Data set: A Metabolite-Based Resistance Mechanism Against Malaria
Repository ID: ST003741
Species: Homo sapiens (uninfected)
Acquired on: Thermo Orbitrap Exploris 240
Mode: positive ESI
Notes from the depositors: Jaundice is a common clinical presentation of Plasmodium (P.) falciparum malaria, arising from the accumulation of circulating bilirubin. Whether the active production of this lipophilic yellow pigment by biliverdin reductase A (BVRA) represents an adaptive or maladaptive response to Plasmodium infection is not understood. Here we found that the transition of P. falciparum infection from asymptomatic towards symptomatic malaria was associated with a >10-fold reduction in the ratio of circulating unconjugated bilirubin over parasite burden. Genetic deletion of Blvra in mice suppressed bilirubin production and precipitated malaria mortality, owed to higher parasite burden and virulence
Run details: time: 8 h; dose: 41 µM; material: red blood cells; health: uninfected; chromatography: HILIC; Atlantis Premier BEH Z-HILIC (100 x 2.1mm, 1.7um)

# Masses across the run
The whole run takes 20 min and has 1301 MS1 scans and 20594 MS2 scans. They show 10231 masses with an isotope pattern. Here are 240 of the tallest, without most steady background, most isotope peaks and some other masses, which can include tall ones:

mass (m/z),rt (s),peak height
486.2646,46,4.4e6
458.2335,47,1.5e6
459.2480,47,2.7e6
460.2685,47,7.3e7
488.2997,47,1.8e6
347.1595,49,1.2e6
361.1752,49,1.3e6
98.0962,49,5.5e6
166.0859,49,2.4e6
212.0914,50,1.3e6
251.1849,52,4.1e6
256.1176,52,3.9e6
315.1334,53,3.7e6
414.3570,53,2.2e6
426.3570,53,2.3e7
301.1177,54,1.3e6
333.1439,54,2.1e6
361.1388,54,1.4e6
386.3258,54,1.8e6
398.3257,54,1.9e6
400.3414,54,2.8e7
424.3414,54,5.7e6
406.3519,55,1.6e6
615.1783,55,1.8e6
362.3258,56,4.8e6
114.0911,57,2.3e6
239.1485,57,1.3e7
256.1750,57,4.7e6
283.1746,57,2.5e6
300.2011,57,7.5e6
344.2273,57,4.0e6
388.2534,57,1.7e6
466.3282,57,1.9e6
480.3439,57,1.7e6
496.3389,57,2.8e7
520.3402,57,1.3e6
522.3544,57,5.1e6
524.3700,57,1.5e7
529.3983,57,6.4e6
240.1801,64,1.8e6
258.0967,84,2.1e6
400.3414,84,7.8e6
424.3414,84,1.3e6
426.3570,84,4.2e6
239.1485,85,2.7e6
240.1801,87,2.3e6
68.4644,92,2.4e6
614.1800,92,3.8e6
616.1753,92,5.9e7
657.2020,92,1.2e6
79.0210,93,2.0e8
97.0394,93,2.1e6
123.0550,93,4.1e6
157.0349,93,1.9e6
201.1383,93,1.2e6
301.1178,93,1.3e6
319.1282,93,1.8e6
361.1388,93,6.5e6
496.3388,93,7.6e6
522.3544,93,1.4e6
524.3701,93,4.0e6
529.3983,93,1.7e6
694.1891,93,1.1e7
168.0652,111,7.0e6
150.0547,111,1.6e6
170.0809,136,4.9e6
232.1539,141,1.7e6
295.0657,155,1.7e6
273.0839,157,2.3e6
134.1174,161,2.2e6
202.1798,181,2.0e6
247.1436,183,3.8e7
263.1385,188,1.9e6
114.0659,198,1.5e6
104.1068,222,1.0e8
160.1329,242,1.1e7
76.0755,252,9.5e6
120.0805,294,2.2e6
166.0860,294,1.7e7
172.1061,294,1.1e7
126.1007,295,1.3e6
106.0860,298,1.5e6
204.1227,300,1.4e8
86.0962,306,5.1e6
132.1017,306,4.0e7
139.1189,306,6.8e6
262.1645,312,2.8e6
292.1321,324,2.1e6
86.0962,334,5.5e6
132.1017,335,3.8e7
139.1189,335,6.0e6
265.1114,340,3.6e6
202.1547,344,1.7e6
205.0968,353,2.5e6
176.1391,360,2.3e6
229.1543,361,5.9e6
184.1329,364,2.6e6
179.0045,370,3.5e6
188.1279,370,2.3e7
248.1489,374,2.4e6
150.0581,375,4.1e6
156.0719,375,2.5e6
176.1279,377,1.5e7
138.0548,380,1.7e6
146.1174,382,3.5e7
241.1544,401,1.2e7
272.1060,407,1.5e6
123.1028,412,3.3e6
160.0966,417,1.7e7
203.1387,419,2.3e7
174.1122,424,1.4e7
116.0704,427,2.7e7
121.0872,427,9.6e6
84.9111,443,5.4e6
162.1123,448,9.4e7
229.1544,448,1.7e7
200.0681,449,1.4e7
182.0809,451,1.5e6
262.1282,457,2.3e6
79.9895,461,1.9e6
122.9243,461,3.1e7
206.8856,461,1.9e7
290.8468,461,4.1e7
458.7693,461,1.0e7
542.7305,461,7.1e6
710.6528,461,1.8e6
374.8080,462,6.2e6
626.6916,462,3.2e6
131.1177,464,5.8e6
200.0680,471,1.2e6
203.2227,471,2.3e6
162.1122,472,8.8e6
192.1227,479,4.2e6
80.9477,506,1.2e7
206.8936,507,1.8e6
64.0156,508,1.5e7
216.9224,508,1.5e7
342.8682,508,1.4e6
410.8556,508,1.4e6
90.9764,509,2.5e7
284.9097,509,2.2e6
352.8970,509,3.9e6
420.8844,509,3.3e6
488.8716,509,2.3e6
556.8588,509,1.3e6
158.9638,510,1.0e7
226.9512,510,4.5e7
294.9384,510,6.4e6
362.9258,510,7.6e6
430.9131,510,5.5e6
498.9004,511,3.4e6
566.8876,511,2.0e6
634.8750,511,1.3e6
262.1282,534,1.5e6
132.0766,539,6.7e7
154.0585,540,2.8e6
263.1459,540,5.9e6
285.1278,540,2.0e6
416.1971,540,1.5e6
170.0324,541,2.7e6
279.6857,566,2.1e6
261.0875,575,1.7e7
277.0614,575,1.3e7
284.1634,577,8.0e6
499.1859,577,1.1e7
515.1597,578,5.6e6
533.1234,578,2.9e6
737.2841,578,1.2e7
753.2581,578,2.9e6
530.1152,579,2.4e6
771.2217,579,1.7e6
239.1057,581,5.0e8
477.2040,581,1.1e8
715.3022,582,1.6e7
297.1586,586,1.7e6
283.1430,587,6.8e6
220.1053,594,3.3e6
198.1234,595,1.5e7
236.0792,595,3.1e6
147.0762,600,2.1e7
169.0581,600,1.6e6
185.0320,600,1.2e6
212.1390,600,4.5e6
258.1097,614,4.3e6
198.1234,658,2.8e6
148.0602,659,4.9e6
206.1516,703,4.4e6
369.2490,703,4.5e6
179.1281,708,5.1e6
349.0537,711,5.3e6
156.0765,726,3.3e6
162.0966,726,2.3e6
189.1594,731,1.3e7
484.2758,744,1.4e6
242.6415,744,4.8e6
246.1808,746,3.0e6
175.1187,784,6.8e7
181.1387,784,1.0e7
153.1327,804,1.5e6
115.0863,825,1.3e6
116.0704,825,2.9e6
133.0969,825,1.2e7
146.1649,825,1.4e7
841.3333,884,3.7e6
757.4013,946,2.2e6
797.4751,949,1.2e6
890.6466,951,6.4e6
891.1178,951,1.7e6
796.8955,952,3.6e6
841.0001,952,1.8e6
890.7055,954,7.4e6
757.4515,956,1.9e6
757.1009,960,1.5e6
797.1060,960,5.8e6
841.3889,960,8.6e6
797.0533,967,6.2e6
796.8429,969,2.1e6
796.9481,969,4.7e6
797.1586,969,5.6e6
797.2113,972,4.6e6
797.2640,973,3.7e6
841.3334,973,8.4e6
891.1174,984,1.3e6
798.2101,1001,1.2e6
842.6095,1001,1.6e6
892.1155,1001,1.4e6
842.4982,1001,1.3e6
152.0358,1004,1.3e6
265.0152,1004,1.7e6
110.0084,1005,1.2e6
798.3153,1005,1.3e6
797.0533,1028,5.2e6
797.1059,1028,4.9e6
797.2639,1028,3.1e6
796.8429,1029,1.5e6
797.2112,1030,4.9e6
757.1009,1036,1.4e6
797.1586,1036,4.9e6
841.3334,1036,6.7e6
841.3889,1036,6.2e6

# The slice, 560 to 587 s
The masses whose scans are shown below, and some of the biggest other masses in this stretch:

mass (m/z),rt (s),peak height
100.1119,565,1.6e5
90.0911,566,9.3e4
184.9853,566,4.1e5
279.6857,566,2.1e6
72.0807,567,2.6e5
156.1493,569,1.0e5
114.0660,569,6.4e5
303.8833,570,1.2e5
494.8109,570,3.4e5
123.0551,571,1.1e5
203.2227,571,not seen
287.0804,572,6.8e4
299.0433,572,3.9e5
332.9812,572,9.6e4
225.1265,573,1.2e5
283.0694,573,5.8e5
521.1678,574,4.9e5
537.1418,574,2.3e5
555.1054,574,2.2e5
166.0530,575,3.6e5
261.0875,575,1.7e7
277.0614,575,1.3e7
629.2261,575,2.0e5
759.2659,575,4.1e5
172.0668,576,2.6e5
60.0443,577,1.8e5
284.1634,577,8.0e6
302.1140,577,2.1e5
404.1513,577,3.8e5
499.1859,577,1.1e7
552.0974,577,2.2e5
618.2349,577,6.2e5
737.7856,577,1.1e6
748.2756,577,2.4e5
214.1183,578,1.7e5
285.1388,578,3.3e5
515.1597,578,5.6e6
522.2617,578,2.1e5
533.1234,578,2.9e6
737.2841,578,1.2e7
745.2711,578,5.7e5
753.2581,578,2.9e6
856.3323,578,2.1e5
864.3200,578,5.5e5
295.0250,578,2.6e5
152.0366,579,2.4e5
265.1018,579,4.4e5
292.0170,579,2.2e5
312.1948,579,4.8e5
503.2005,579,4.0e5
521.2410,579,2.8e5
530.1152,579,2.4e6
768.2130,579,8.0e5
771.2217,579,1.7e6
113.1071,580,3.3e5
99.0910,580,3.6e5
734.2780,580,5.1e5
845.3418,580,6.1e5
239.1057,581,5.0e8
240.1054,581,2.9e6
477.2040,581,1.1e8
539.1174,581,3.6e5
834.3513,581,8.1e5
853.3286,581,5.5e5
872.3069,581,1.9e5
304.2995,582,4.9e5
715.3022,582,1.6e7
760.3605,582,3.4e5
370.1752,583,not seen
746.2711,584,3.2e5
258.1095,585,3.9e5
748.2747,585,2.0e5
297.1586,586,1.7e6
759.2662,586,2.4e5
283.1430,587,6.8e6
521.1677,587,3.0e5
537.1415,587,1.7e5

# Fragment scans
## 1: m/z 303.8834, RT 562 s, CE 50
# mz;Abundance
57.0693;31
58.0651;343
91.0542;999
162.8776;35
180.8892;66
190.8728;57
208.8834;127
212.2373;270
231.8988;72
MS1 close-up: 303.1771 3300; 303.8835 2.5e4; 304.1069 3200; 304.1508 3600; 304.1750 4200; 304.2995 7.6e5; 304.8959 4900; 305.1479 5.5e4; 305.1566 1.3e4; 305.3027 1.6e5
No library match. No formula scored well. Small ions: 91.0542 C7H7+, 58.0651 C3H8N+. Possible markers: 91.0542 (benzyl or tropylium). The spectrum may be mixed.

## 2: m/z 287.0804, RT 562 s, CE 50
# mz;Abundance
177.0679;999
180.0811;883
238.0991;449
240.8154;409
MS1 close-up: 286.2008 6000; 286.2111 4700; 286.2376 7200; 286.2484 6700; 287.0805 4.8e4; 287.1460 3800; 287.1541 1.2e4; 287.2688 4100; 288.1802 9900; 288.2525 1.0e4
Tentative composition C9H21O6P2+. This scan alone may not settle the call.

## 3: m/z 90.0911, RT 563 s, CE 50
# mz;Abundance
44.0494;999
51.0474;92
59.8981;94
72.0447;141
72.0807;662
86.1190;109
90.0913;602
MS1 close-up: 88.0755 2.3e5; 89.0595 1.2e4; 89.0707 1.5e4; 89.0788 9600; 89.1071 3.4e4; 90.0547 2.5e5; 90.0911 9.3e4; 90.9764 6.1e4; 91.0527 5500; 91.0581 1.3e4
Tentatively Dimethylethanolamine, CN(C)CCO (C4H11NO, [M+H]+). The spectrum may be mixed.
Candidates for C4H11NO [M+H]+, with the chance of each:
  Dimethylethanolamine, CN(C)CCO, p=57%
  2-(ethylamino)ethanol, CCNCCO, p=4%
  not listed, p=39%
Peak assignments:
  90.0913 C4H12NO+ (precursor)
  72.0807 C4H10N+
  44.0494 C2H6N+

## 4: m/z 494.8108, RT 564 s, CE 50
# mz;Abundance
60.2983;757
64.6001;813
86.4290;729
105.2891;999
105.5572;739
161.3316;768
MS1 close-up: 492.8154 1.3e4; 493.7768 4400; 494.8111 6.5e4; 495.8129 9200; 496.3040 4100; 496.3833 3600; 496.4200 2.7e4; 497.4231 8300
Reads as inorganic or metal-containing ion. This scan alone may not settle the call.

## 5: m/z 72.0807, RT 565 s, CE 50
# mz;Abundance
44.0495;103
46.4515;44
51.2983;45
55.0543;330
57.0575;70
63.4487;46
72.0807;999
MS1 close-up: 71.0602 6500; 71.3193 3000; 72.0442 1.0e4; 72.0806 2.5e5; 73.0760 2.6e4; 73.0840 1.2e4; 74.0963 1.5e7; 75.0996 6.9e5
C4H10N+; most likely C4H9N as [M+H]+. No structure assigned.
Candidates, with the chance of each:
  Pyrrolidine, C1CCNC1 as [M+H]+, p=21%
  1-amino-2-methylpropan-2-ol, CC(C)(O)CN as [M+H-H2O]+, p=5%
  not listed, p=74%
Peak assignments:
  72.0807 C4H10N+ (precursor)
  55.0543 C4H7+
  44.0495 C2H6N+

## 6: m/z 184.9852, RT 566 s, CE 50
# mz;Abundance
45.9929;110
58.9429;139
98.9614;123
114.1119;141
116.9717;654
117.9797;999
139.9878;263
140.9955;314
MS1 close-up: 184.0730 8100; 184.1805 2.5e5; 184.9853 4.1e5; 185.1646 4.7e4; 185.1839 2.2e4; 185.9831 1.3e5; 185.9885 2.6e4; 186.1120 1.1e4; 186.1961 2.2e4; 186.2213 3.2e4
Reads as inorganic or metal-containing ion.

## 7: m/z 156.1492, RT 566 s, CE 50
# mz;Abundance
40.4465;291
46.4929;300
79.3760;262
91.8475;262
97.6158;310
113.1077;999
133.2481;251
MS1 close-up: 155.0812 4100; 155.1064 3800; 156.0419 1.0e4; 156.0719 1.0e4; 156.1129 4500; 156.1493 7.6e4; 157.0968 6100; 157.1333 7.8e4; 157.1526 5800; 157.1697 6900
The ion is C8H18N3+. This scan alone may not settle the call. Much of the strong signal is not assigned to this ion.

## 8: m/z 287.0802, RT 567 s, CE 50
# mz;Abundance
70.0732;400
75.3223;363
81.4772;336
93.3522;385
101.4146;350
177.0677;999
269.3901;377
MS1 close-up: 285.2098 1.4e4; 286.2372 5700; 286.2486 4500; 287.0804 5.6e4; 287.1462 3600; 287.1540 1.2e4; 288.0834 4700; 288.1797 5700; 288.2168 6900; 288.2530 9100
Tentative composition C9H21O6P2+. This scan alone may not settle the call. Much of the strong signal is not assigned to this ion.

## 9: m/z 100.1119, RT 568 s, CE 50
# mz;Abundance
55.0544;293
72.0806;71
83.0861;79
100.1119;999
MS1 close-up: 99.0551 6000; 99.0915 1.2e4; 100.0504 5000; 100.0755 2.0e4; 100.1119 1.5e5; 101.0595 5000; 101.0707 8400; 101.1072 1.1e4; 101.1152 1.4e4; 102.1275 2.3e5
C6H14N+; most likely C6H13N as [M+H]+. No structure assigned.
Candidates for C6H13N [M+H]+, with the chance of each:
  Cyclohexylamine, NC1CCCCC1, p=12%
  2,2,3,3-tetramethylaziridine, CC1(C)NC1(C)C, p=4%
  not listed, p=84%
Peak assignments:
  100.1119 C6H14N+ (precursor)
  83.0861 C6H11+
  72.0806 C4H10N+
  55.0544 C4H7+

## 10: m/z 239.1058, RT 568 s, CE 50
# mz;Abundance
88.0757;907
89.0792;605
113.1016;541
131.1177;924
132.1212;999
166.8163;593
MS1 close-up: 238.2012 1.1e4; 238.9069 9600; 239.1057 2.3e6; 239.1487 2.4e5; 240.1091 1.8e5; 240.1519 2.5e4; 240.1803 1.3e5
Tentative composition C8H19N2O4S+. Much of the strong signal is not assigned to this ion.

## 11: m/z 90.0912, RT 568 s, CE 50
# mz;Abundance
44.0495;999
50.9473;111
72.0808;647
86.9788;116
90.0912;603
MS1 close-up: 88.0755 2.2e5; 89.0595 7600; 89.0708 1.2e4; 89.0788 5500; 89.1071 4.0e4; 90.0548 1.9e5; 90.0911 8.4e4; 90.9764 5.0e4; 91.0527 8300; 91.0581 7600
[M+H]+ of C4H11NO, probably Dimethylethanolamine, CN(C)CCO. Likely class: Organonitrogen compounds. The spectrum may be mixed.
Candidates for C4H11NO [M+H]+, with the chance of each:
  Dimethylethanolamine, CN(C)CCO, p=76%
  2-(ethylamino)ethanol, CCNCCO, p=3%
  not listed, p=21%
Peak assignments:
  90.0912 C4H12NO+ (precursor)
  72.0808 C4H10N+
  44.0495 C2H6N+

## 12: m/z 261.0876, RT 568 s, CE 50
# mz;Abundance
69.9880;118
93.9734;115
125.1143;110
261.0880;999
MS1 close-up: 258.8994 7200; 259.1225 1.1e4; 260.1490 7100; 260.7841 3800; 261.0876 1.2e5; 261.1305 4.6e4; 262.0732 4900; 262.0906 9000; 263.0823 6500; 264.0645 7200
The ion is C8H18N2NaO4S+. This scan alone may not settle the call.

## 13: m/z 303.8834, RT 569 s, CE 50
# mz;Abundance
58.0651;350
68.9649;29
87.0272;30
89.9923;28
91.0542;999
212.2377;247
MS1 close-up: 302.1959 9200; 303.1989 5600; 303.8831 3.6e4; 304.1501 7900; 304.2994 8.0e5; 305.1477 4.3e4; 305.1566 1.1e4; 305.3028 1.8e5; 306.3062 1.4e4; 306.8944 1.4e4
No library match. No formula scored well. Small ions: 91.0542 C7H7+, 58.0651 C3H8N+. Possible markers: 91.0542 (benzyl or tropylium). The spectrum may be mixed.

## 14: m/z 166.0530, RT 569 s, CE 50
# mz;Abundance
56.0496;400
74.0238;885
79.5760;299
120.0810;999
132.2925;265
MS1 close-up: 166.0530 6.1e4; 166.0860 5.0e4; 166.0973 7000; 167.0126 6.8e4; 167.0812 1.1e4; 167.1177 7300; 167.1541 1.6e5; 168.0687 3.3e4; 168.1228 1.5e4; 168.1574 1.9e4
[M+H]+ of C5H11NO3S, probably Methionine sulfoxide, C[S+]([O-])CCC(N)C(=O)O. Much of the strong signal is not assigned to this ion.

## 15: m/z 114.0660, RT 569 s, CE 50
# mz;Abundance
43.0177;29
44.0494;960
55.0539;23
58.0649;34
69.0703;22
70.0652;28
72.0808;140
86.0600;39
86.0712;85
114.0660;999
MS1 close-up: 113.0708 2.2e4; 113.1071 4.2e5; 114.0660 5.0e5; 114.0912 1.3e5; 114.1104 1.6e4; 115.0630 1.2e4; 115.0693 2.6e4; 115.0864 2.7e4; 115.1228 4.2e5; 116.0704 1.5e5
[M+H]+ of C4H7N3O, probably Creatinine, CN1CC(=O)NC1=N.
Candidates for C4H7N3O [M+H]+, with the chance of each:
  Creatinine, CN1CC(=O)NC1=N, p=87%
  not listed, p=13%
Peak assignments:
  114.0660 C4H8N3O+ (precursor)
  86.0712 C3H8N3+
  44.0494 C2H6N+

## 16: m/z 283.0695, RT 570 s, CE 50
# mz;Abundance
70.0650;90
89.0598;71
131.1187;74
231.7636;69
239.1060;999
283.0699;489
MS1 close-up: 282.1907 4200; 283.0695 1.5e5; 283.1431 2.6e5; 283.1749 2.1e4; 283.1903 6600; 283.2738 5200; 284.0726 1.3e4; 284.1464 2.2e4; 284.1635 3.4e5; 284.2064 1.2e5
Elutes with scan 12, and together they fit one molecule, C8H18N2O4S, as [M+Na]+ there and [M+2Na-H]+ here. Without that clue: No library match. No formula scored well. Small ions: 89.0598 C4H9O2+, 70.0650 C4H8N+. The spectrum may be mixed.

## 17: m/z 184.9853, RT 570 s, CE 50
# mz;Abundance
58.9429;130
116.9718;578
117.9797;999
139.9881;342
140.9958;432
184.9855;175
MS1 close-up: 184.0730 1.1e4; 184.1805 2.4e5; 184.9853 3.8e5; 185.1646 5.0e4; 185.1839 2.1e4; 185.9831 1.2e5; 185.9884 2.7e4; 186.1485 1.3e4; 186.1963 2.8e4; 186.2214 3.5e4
Reads as inorganic or metal-containing ion.

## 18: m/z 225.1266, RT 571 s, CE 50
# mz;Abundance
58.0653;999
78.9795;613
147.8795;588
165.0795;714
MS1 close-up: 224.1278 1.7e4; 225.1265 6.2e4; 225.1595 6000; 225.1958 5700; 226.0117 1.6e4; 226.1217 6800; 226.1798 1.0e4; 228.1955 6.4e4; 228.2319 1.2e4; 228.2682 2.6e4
The ion is C8H21N2O3S+. This scan alone may not settle the call. Much of the strong signal is not assigned to this ion.

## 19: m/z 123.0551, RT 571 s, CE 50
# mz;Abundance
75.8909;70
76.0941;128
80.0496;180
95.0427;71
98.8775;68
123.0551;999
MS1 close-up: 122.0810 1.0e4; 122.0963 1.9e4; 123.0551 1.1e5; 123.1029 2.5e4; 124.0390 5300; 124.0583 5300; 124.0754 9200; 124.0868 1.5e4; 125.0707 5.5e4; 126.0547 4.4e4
C6H7N2O+; most likely C6H6N2O as [M+H]+. No structure assigned.

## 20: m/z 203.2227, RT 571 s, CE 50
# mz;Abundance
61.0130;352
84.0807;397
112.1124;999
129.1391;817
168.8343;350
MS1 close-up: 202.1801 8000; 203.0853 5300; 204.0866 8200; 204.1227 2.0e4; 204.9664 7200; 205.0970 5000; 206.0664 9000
The ion is C10H27N4+. Much of the strong signal is not assigned to this ion.

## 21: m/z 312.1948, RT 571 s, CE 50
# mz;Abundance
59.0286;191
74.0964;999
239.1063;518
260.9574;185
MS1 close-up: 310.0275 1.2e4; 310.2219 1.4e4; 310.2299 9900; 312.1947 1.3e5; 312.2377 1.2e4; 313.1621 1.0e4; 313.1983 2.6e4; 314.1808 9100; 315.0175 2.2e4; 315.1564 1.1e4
Tentative composition C20H26NO2+. This scan alone may not settle the call.
Candidates for C20H25NO2 [M+H]+, with the chance of each:
  4-(diethylamino)-2,2-diphenylbutanoic acid, CCN(CC)CCC(C(=O)O)(c1ccccc1)c1ccccc1, p=12%
  not listed, p=88%
Peak assignments:
  239.1063 C16H15O2+
  74.0964 C4H12N+

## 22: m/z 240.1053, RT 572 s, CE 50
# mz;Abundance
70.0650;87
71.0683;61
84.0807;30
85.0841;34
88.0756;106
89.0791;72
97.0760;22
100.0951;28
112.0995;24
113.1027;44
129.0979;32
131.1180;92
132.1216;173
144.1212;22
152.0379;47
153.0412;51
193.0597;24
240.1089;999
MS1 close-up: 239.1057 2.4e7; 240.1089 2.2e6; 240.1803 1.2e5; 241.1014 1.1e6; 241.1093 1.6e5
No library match. No formula scored well. Small ions: 88.0756 C4H10NO+, 84.0807 C5H10N+, 70.0650 C4H8N+. Possible markers: 84.0807 (lysine or pipecolate immonium), 70.0650 (proline immonium). The spectrum may be mixed.

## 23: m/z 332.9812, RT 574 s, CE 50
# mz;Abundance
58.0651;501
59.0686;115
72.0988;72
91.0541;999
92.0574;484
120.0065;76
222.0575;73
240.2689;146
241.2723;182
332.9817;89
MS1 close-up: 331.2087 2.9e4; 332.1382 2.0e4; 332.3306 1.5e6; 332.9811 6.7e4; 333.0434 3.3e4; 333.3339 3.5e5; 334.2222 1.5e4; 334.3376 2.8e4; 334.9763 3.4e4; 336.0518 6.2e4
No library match. No formula scored well. Small ions: 91.0541 C7H7+, 58.0651 C3H8N+. Possible markers: 91.0541 (benzyl or tropylium). The spectrum may be mixed.

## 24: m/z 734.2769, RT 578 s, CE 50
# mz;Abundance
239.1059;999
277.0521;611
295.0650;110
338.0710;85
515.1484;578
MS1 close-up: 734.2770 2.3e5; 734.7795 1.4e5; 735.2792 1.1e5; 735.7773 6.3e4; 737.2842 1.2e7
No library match. Candidate ion formulas, none certain: C32H49NO16P+, score 0.30.

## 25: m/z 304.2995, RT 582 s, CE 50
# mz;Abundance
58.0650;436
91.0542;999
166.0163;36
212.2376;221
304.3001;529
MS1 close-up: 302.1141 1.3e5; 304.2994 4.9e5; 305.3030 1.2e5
[M]+ of C21H38N: Benzododecinium, CCCCCCCCCCCC[N+](C)(C)Cc1ccccc1, or an isomer much like it.
Peak assignments:
  304.3001 C21H38N+ (precursor)
  212.2376 C14H30N+
  91.0542 C7H7+
  58.0650 C3H8N+

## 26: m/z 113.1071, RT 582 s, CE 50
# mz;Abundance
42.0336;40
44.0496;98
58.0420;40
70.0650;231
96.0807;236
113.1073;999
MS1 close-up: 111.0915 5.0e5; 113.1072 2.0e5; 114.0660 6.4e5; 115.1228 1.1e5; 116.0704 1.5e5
The ion is C6H13N2+.
Candidates for C6H12N2 [M+H]+, with the chance of each:
  2,4,5-trimethyl-2,3-dihydro-1H-imidazole, CC1=C(C)NC(C)N1, p=6%
  5,6-dimethyl-1,2,3,6-tetrahydropyrazine, CC1=NCCNC1C, p=6%
  1,2,3,6,7,8-hexahydro-1,4-diazocine, C1=NCCNCCC1, p=6%
  1-[(2R)-pyrrolidin-2-yl]ethanimine, CC(=N)C1CCCN1, p=3%
  not listed, p=79%
Peak assignments:
  113.1073 C6H13N2+ (precursor)
  96.0807 C6H10N+
  70.0650 C4H8N+
  44.0496 C2H6N+
  42.0336 C2H4N+

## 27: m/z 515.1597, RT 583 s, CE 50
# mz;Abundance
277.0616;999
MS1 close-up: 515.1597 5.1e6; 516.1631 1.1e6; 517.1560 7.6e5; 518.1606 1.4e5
This mass peaks at the same time as that of scan 12, and the two masses fit one molecule, C8H18N2O4S, as [M+Na]+ there and [2M+K]+ here. That would make the ion C16H36KN4O8S2+.

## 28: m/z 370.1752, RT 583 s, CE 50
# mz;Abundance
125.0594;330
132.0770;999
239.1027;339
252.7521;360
Tentative composition C20H24N3O4+.
Peak assignments:
  239.1027 C11H15N2O4+
  132.0770 C4H10N3O2+
  125.0594 C7H9O2+

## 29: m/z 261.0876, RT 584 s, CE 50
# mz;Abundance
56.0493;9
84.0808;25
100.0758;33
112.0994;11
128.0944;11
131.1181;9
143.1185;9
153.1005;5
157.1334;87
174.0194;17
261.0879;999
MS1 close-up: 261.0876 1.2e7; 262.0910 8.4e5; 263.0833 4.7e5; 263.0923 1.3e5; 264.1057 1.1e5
Best structure, with high confidence: 4-(2-Hydroxyethyl)-1-piperazineethanesulfonic acid, O=S(=O)(O)CCN1CCN(CCO)CC1 (C8H18N2O4S, [M+Na]+).
Candidates for C8H18N2O4S [M+Na]+, with the chance of each:
  4-(2-Hydroxyethyl)-1-piperazineethanesulfonic acid, O=S(=O)(O)CCN1CCN(CCO)CC1, p=98%
  not listed, p=2%
Peak assignments:
  261.0879 C8H18N2NaO4S+ (precursor)
  174.0194 C4H9NNaO3S+
  157.1334 C8H17N2O+
  153.1005 C6H14N2NaO+
  143.1185 C7H15N2O+
  131.1181 C6H15N2O+
  100.0758 C5H10NO+
  84.0808 C5H10N+
  56.0493 C3H6N+

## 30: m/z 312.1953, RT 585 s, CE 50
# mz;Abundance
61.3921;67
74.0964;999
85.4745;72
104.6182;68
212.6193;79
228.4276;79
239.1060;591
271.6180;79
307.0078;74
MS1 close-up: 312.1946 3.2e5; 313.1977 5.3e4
C20H26NO2+; most likely C20H25NO2 as [M+H]+. No structure assigned. This scan alone may not settle the call.
Candidates for C20H25NO2 [M+H]+, with the chance of each:
  Adiphenine, CCN(CC)CCOC(=O)C(c1ccccc1)c1ccccc1, p=39%
  not listed, p=61%
Peak assignments:
  239.1060 C16H15O2+
  74.0964 C4H12N+

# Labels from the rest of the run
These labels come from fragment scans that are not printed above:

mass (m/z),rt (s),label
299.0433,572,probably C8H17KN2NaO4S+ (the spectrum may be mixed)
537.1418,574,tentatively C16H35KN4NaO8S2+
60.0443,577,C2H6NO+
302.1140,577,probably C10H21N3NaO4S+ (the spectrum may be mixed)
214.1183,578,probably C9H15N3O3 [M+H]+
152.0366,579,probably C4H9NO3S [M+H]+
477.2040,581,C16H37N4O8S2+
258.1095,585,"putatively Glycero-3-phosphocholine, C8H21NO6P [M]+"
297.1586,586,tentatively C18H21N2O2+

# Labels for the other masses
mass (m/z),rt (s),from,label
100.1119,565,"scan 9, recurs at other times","probably C6H13N [M+H]+ (perhaps background, or a peak's tail)"
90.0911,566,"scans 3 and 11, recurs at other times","likely Dimethylethanolamine, C4H11NO [M+H]+ (the spectrum may be mixed) (perhaps background, or a peak's tail)"
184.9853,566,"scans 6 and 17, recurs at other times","probably an inorganic or metal-containing ion (perhaps background, or a peak's tail)"
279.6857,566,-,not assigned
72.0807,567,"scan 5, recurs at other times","probably C4H9N [M+H]+ (perhaps background, or a peak's tail)"
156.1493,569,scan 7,probably C8H18N3+ (the spectrum may be mixed)
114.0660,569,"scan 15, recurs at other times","likely Creatinine, C4H7N3O [M+H]+ (perhaps background, or a peak's tail)"
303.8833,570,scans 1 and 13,not assigned
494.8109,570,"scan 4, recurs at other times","probably an inorganic or metal-containing ion (perhaps background, or a peak's tail)"
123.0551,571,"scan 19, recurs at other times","probably C6H6N2O [M+H]+ (perhaps background, or a peak's tail)"
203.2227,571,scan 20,"probably C10H27N4+ (the spectrum may be mixed) (not in the survey scan, so doubtful)"
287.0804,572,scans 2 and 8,tentatively C9H21O6P2+
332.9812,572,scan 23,not assigned
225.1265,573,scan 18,probably C8H21N2O3S+ (the spectrum may be mixed)
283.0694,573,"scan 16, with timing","probably [M+2Na-H]+ of the molecule that gives 261.0875 (C8H18N2O4S), usually a lab contaminant"
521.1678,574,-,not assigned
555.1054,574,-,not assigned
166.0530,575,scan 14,"likely Methionine sulfoxide, C5H11NO3S [M+H]+ (the spectrum may be mixed)"
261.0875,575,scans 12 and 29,"4-(2-Hydroxyethyl)-1-piperazineethanesulfonic acid, C8H18N2O4S [M+Na]+, usually a lab contaminant"
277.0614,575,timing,"probably [M+K]+ of the molecule that gives 261.0875 (C8H18N2O4S), usually a lab contaminant"
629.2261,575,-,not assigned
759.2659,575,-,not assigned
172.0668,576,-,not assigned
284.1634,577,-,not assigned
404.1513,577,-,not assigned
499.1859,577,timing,"probably [2M+Na]+ of the molecule that gives 261.0875 (C8H18N2O4S), usually a lab contaminant"
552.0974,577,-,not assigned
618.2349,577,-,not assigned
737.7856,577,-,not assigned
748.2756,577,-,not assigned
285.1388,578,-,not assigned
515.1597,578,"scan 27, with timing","probably [2M+K]+ of the molecule that gives 261.0875 (C8H18N2O4S), usually a lab contaminant"
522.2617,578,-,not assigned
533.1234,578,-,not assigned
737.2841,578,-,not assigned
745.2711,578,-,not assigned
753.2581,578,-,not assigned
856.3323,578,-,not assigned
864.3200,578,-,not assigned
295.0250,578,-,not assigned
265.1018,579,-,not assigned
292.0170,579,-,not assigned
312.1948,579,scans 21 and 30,probably C20H25NO2 [M+H]+
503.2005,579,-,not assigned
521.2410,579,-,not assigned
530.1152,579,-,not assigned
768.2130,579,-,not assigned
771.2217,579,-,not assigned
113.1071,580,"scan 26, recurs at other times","C6H13N2+ (perhaps background, or a peak's tail)"
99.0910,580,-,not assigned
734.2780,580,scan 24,not assigned
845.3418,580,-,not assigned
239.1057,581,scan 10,tentatively C8H19N2O4S+ (the spectrum may be mixed)
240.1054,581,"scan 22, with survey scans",probably an isotope peak of 239.1057
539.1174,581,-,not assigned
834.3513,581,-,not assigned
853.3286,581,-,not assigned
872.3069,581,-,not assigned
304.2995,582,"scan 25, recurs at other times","Benzododecinium or an isomer, C21H38N [M]+, usually a lab contaminant (perhaps background, or a peak's tail)"
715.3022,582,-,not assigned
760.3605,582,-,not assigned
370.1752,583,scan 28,"tentatively C20H24N3O4+ (not in the survey scan, so doubtful)"
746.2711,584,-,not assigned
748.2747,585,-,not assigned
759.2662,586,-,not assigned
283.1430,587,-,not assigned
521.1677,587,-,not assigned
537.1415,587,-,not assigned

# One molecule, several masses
- At 575 s, 5 masses probably come from one molecule, 4-(2-Hydroxyethyl)-1-piperazineethanesulfonic acid (C8H18N2O4S), usually a lab contaminant: 261.0875 [M+Na]+, 277.0614 [M+K]+, 283.0694 [M+2Na-H]+, 499.1859 [2M+Na]+ and 515.1597 [2M+K]+.